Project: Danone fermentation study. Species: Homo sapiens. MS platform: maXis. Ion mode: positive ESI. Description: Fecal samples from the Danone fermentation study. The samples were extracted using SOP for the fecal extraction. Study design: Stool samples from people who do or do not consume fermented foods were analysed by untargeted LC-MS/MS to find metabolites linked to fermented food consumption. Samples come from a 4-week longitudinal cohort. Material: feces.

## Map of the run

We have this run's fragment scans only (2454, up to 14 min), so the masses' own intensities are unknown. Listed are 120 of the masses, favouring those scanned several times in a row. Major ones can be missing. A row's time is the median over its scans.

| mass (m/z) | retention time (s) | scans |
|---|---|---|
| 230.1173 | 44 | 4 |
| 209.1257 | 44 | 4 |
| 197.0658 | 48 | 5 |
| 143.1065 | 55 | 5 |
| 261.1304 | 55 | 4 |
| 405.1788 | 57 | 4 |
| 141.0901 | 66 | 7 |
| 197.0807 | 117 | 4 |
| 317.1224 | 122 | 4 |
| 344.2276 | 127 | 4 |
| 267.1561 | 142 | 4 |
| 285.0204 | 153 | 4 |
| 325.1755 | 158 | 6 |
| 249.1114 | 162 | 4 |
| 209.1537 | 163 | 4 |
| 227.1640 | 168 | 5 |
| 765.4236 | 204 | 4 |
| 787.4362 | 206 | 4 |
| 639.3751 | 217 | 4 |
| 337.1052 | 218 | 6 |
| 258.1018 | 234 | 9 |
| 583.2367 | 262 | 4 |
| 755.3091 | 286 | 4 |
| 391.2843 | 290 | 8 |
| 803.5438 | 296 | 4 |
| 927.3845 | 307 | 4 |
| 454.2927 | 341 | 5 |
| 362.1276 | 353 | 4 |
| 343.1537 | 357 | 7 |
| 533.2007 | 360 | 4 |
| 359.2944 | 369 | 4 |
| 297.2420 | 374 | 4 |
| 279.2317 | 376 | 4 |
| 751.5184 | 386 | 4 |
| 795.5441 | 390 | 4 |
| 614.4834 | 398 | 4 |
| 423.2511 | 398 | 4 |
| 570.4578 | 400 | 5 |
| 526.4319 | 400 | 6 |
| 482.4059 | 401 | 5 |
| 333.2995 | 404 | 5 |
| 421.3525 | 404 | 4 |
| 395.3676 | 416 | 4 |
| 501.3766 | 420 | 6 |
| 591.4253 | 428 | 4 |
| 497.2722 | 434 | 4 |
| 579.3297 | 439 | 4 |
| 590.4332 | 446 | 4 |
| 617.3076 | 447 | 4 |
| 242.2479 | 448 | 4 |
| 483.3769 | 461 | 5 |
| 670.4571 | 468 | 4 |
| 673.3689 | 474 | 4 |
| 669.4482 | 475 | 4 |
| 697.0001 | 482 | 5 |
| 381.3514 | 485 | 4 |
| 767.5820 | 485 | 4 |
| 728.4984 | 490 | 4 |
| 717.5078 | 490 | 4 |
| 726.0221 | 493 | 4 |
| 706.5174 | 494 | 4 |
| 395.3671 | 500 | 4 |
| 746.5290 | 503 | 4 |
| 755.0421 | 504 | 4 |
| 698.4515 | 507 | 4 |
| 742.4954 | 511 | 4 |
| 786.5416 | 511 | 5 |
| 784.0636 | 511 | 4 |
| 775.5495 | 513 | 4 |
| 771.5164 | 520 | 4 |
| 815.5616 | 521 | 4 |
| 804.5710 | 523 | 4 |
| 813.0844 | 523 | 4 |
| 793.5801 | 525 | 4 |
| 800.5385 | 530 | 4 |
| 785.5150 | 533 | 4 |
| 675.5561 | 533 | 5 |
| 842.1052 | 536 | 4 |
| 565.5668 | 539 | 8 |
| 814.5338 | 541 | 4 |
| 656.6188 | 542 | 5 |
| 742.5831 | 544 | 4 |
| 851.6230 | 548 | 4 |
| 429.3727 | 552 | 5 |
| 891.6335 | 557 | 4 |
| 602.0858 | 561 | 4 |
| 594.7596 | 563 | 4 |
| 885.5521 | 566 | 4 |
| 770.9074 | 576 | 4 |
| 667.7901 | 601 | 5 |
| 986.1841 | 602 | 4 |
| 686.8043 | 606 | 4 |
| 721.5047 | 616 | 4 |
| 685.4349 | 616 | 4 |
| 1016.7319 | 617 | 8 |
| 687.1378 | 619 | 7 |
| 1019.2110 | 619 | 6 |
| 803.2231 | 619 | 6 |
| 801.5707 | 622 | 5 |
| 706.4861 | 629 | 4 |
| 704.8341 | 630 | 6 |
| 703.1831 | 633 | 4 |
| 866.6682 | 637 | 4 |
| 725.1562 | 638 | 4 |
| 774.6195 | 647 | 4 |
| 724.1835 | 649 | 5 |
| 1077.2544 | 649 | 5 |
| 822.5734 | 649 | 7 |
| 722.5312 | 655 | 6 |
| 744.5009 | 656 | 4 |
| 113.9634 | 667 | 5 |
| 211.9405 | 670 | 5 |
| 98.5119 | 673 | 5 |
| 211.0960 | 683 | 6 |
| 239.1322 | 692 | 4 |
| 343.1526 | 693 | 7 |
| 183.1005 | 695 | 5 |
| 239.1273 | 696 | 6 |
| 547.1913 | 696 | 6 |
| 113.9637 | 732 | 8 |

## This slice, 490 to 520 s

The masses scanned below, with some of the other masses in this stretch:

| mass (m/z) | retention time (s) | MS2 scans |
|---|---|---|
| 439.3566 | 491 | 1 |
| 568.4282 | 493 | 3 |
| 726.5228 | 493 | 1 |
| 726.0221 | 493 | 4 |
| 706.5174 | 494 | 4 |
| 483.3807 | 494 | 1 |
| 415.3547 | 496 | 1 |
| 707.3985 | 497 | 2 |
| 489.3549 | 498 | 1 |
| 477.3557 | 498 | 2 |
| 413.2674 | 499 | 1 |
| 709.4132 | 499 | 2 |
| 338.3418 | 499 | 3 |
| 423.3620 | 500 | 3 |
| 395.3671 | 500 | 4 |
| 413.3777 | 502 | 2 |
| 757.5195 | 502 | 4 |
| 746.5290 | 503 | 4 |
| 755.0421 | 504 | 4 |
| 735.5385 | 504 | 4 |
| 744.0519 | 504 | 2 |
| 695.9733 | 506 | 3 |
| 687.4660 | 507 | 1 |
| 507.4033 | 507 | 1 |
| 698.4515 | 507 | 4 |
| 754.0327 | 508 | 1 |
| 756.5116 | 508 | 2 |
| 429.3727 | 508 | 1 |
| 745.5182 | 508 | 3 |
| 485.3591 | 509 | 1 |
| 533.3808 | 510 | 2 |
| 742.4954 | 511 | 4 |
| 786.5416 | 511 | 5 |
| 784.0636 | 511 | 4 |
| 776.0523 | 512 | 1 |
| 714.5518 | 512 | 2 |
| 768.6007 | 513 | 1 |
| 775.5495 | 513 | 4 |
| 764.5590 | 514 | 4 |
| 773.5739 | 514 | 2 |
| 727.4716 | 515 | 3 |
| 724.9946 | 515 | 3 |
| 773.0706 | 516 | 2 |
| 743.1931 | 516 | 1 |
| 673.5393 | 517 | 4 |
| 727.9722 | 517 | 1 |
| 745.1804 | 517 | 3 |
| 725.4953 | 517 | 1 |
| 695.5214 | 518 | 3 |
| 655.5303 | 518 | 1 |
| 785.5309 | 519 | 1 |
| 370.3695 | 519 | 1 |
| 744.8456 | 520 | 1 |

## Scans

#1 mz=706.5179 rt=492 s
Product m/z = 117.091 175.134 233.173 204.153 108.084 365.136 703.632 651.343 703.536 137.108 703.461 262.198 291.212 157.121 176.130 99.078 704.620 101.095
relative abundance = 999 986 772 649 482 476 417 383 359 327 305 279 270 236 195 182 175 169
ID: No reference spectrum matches. No formula scored well. Fragments with one fitting formula: 137.108 C8H13N2+, 117.091 C6H13O2+.

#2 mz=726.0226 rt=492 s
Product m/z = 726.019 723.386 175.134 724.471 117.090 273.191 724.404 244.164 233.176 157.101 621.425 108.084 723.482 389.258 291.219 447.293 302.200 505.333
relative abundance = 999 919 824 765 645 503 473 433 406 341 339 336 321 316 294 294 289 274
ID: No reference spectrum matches. No formula scored well. Fragments with one fitting formula: 157.101 C12H13+.

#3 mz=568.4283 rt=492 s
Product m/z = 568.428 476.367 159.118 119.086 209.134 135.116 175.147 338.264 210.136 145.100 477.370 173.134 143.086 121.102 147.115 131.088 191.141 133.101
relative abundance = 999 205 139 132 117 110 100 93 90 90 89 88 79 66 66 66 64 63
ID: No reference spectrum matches. No formula scored well. Fragments with one fitting formula: 145.100 C11H13+, 143.086 C11H11+, 135.116 C10H15+, 133.101 C10H13+, 119.086 C9H11+.

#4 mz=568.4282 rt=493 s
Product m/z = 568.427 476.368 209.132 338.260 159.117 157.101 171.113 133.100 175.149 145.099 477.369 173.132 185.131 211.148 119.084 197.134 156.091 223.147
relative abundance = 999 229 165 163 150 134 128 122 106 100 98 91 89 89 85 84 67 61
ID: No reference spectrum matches. No formula scored well. Fragments with one fitting formula: 173.132 C13H17+, 159.117 C12H15+, 157.101 C12H13+.

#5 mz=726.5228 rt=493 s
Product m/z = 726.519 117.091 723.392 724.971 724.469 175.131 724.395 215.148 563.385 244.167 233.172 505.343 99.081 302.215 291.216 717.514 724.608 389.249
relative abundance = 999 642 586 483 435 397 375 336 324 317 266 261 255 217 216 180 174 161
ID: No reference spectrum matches. No formula scored well. Fragments with one fitting formula: 117.091 C6H13O2+, 99.081 C6H11O+.

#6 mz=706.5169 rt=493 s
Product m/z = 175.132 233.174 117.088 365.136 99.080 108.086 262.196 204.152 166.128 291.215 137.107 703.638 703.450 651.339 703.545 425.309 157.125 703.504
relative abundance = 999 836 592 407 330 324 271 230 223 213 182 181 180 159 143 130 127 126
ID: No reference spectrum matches. No formula scored well. Fragments with one fitting formula: 137.107 C8H13N2+.

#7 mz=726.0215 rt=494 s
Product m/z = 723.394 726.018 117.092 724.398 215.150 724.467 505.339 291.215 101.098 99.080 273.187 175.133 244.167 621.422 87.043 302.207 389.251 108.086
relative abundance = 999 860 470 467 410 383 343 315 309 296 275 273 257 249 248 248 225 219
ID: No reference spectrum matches. No formula scored well. Fragments with one fitting formula: 117.092 C6H13O2+, 87.043 C4H7O2+.

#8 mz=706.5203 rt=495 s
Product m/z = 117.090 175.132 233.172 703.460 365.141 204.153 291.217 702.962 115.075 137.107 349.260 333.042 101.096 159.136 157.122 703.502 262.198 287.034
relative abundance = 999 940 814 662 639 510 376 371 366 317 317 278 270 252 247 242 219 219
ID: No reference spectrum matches. No formula scored well. Fragments with one fitting formula: 137.107 C8H13N2+.

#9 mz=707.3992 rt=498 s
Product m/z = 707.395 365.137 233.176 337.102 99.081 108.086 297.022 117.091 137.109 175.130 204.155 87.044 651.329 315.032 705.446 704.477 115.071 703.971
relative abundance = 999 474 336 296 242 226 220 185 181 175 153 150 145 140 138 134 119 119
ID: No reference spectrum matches. No formula scored well. Fragments with one fitting formula: 117.091 C6H13O2+, 87.044 C4H7O2+.

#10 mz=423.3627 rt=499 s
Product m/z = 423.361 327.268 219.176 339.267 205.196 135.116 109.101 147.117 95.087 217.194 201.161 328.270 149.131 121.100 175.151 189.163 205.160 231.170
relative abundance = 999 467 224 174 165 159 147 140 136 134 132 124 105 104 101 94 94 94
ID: C30H47O+; most likely C30H46O as [M+H]+. No structure assigned. Estimated probability 0.83.
Annotated peaks: 109.101 = C8H13+ | 121.100 = C9H13+ | 135.116 = C10H15+ | 147.117 = C11H15+ | 189.163 = C14H21+ | 217.194 = C16H25+ | 327.268 = C23H35O+ loss of C7H12 | 339.267 = C24H35O+ loss of C6H12 | 423.361 = C30H47O+ (precursor)

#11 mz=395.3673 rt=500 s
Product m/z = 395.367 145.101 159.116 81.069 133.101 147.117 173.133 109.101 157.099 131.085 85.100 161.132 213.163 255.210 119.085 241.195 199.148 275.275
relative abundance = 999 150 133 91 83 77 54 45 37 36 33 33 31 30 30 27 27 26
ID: Best ion formula, uncertain: C29H47+. Estimated probability 0.88.
Annotated peaks: 81.069 = C6H9+ | 85.100 = C6H13+ | 109.101 = C8H13+ | 119.085 = C9H11+ | 131.085 = C10H11+ | 133.101 = C10H13+ | 145.101 = C11H13+ | 147.117 = C11H15+ | 159.116 = C12H15+ | 161.132 = C12H17+ | 173.133 = C13H17+ | 199.148 = C15H19+ | 213.163 = C16H21+ | 241.195 = C18H25+ | 255.210 = C19H27+ | 395.367 = C29H47+ (precursor)
Possible structures (probability): 0.19 Ikshusterol, CCC(CCC(C)C1CCC2C3C(O)C=C4CC(O)CCC4(C)C3CCC12C)C(C)C as [M+H-2H2O]+ | 0.04 Stigmast-4-ene-3,6-diol, CCC(CCC(C)C1CCC2C3CC(O)C4=CC(O)CCC4(C)C3CCC12C)C(C)C as [M+H-2H2O]+ | 0.04 CCC(CCC(C)C1CCC2C3C=CC4=CC=CCC4(C)C3CCC12C)C(C)C as [M+H]+ | 0.73 not listed

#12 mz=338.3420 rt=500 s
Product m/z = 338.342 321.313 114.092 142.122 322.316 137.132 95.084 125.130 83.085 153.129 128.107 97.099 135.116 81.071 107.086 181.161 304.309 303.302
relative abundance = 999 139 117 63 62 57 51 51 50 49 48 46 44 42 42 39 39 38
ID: Probably FA 22:1 amide, C22H43NO, as [M+H]+. Estimated probability 0.75.
Annotated peaks: 81.071 = C6H9+ | 83.085 = C6H11+ | 95.084 = C7H11+ | 107.086 = C8H11+ | 114.092 = C6H12NO+ | 128.107 = C7H14NO+ | 135.116 = C10H15+ | 137.132 = C10H17+ | 142.122 = C8H16NO+ | 303.302 = C22H39+ loss of H2O + NH3 | 321.313 = C22H41O+ loss of NH3 | 338.342 = C22H44NO+ (precursor)

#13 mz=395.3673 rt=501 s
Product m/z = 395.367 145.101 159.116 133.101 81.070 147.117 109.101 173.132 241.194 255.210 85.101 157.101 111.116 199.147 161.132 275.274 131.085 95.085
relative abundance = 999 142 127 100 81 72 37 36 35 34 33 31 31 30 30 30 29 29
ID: Best ion formula, uncertain: C29H47+. Estimated probability 0.88.
Annotated peaks: 81.070 = C6H9+ | 85.101 = C6H13+ | 95.085 = C7H11+ | 109.101 = C8H13+ | 111.116 = C8H15+ | 131.085 = C10H11+ | 133.101 = C10H13+ | 145.101 = C11H13+ | 147.117 = C11H15+ | 157.101 = C12H13+ | 159.116 = C12H15+ | 161.132 = C12H17+ | 173.132 = C13H17+ | 199.147 = C15H19+ | 241.194 = C18H25+ | 255.210 = C19H27+ | 275.274 = C20H35+ | 395.367 = C29H47+ (precursor)
Possible structures (probability): 0.19 Ikshusterol, CCC(CCC(C)C1CCC2C3C(O)C=C4CC(O)CCC4(C)C3CCC12C)C(C)C as [M+H-2H2O]+ | 0.04 Stigmast-4-ene-3,6-diol, CCC(CCC(C)C1CCC2C3CC(O)C4=CC(O)CCC4(C)C3CCC12C)C(C)C as [M+H-2H2O]+ | 0.04 CCC(CCC(C)C1CCC2C3C=CC4=CC=CCC4(C)C3CCC12C)C(C)C as [M+H]+ | 0.73 not listed

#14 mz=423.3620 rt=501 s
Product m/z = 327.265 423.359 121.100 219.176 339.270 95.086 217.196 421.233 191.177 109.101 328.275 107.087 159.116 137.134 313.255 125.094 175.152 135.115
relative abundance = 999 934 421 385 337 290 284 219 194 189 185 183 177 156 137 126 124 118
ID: Composition C30H47O+; not identified further. This scan alone may not settle the call.

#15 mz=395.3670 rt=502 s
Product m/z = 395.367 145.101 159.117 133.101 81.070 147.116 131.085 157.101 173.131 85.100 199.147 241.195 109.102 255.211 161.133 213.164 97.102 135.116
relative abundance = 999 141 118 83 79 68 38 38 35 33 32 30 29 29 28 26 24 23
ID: Best ion formula, uncertain: C29H47+. Estimated probability 0.88. Likely class: Steroids and steroid derivatives.
Annotated peaks: 81.070 = C6H9+ | 85.100 = C6H13+ | 97.102 = C7H13+ | 109.102 = C8H13+ | 131.085 = C10H11+ | 133.101 = C10H13+ | 135.116 = C10H15+ | 145.101 = C11H13+ | 147.116 = C11H15+ | 157.101 = C12H13+ | 159.117 = C12H15+ | 161.133 = C12H17+ | 173.131 = C13H17+ | 199.147 = C15H19+ | 213.164 = C16H21+ | 241.195 = C18H25+ | 255.211 = C19H27+ | 395.367 = C29H47+ (precursor)
Possible structures (probability): 0.19 Ikshusterol, CCC(CCC(C)C1CCC2C3C(O)C=C4CC(O)CCC4(C)C3CCC12C)C(C)C as [M+H-2H2O]+ | 0.04 Stigmast-4-ene-3,6-diol, CCC(CCC(C)C1CCC2C3CC(O)C4=CC(O)CCC4(C)C3CCC12C)C(C)C as [M+H-2H2O]+ | 0.04 CCC(CCC(C)C1CCC2C3C=CC4=CC=CCC4(C)C3CCC12C)C(C)C as [M+H]+ | 0.73 not listed

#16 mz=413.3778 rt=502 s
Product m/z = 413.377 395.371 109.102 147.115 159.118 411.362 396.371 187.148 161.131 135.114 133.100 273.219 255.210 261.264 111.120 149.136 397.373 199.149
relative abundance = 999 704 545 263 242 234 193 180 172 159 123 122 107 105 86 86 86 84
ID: Best ion formula, uncertain: C29H49O+.

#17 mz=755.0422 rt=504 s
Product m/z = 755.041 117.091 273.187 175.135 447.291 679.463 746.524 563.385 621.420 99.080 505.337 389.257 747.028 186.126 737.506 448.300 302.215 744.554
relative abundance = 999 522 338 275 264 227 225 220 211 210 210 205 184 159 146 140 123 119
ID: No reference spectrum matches. No formula scored well. Fragments with one fitting formula: 117.091 C6H13O2+.

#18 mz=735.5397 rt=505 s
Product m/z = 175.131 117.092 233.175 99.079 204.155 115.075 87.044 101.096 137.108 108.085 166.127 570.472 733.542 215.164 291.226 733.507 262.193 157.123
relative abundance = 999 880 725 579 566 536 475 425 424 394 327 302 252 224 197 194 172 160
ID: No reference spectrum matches. No formula scored well. Fragments with one fitting formula: 157.123 C9H17O2+, 137.108 C8H13N2+, 117.092 C6H13O2+, 87.044 C4H7O2+.

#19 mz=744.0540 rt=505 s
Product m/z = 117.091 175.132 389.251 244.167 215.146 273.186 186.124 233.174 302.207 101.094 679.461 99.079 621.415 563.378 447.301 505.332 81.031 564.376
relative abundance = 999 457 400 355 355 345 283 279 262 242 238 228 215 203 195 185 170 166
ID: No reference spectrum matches. No formula scored well.

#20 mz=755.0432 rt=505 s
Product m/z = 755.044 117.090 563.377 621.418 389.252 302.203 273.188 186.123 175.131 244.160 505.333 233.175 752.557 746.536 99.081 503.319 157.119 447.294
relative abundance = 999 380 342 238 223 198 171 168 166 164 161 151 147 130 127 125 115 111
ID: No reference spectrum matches. No formula scored well. Fragments with one fitting formula: 99.081 C6H11O+.

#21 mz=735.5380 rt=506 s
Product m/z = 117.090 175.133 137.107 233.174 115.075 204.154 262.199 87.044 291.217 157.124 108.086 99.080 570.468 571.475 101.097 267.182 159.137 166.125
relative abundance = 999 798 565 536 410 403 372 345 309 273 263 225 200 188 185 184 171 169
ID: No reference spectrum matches. No formula scored well. Fragments with one fitting formula: 137.107 C8H13N2+, 87.044 C4H7O2+.

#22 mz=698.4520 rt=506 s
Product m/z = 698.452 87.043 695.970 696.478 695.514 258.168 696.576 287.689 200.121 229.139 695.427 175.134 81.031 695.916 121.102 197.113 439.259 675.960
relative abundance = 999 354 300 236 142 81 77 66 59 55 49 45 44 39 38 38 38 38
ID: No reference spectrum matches. No formula scored well. Fragments with one fitting formula: 121.102 C9H13+, 87.043 C4H7O2+.

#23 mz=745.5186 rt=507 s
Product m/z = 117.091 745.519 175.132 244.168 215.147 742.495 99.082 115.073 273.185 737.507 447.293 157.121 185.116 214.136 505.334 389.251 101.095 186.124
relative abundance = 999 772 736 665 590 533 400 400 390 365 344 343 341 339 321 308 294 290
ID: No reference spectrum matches. No formula scored well. Fragments with one fitting formula: 117.091 C6H13O2+.

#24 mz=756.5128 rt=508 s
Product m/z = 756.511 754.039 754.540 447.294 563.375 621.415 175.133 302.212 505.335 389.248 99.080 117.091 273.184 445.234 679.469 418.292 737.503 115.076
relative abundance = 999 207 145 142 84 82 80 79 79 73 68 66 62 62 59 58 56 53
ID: Best ion formula, uncertain: C41H75NO9P+. This scan alone may not settle the call.

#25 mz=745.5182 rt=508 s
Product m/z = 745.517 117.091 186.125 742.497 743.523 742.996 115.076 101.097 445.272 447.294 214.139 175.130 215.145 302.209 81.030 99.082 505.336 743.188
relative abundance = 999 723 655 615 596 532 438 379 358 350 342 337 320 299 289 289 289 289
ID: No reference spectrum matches. No formula scored well. Fragments with one fitting formula: 117.091 C6H13O2+, 115.076 C6H11O2+.

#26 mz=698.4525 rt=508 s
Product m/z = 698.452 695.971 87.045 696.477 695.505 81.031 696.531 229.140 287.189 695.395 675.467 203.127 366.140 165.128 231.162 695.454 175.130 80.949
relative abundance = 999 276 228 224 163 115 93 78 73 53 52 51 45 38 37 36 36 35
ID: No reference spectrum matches. No formula scored well. Fragments with one fitting formula: 165.128 C11H17O+, 87.045 C4H7O2+.

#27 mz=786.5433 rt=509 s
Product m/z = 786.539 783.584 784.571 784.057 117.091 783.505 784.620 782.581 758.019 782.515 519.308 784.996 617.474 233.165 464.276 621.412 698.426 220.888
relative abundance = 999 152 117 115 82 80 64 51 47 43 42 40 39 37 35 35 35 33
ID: Best ion formula, uncertain: C46H77NO7P+. This scan alone may not settle the call.

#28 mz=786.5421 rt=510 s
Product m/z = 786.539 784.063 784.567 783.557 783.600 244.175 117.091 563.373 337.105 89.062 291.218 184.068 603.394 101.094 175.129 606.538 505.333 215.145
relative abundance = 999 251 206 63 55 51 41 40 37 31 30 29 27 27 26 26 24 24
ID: Best ion formula, uncertain: C46H77NO7P+. This scan alone may not settle the call.

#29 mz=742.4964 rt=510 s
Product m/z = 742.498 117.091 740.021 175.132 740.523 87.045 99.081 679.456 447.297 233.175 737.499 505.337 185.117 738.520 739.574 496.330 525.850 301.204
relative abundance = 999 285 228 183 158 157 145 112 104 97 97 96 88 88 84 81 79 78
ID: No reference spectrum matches. No formula scored well. Fragments with one fitting formula: 117.091 C6H13O2+, 99.081 C6H11O+.

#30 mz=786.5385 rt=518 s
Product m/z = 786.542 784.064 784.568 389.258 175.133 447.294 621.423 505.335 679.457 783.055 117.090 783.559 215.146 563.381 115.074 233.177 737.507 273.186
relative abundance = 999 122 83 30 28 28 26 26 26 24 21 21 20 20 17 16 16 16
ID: Best ion formula, uncertain: C46H77NO7P+. This scan alone may not settle the call.

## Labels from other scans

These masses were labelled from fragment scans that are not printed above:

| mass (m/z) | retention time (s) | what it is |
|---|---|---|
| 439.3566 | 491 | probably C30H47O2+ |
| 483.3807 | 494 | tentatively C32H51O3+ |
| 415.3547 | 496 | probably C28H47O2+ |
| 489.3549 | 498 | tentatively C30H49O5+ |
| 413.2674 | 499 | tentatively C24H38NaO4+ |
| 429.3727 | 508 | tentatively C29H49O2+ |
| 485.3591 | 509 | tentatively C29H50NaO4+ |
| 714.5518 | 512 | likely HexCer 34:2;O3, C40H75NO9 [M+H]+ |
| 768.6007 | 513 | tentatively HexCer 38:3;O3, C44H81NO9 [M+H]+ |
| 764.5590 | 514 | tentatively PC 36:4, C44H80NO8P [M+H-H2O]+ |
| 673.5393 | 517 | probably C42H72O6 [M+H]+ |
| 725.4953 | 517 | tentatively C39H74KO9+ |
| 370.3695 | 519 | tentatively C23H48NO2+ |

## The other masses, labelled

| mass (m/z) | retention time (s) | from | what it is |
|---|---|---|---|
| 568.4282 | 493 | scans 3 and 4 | unlabelled |
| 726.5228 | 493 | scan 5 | unlabelled |
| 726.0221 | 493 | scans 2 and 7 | unlabelled |
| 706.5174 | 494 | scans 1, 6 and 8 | unlabelled |
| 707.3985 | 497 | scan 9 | unlabelled |
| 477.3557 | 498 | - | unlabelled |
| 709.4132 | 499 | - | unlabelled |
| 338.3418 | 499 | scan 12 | likely FA 22:1 amide, C22H43NO [M+H]+, usually a lab contaminant |
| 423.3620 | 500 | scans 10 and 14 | probably C30H46O [M+H]+ |
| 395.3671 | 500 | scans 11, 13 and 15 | tentatively C29H47+ |
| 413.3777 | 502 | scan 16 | tentatively C29H49O+ |
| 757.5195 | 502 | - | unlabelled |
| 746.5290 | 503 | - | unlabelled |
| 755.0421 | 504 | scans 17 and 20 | unlabelled |
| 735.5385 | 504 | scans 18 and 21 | unlabelled |
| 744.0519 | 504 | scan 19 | unlabelled |
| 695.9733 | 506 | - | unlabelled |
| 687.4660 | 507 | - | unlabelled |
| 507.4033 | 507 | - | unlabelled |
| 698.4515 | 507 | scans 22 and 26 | unlabelled |
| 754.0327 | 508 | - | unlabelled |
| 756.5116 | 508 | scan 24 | tentatively C41H75NO9P+ |
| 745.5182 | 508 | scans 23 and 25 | unlabelled |
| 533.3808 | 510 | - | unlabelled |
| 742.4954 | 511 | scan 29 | unlabelled |
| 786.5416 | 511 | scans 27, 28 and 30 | tentatively C46H77NO7P+ |
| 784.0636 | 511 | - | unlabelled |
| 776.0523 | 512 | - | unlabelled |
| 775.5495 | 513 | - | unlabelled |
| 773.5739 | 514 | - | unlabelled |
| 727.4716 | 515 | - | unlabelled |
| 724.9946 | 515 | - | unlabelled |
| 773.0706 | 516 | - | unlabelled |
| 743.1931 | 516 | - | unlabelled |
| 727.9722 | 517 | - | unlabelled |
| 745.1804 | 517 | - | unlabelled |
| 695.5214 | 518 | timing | probably [M+Na]+ of the molecule that gives 673.5393 (C42H72O6) |
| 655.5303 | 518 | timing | probably [M+H-H2O]+ of the molecule that gives 673.5393 (C42H72O6) |
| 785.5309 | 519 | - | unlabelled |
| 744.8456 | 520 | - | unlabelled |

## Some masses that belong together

- At 517 s, 3 masses probably come from one molecule, C42H72O6: 673.5393 [M+H]+, 695.5214 [M+Na]+ and 655.5303 [M+H-H2O]+.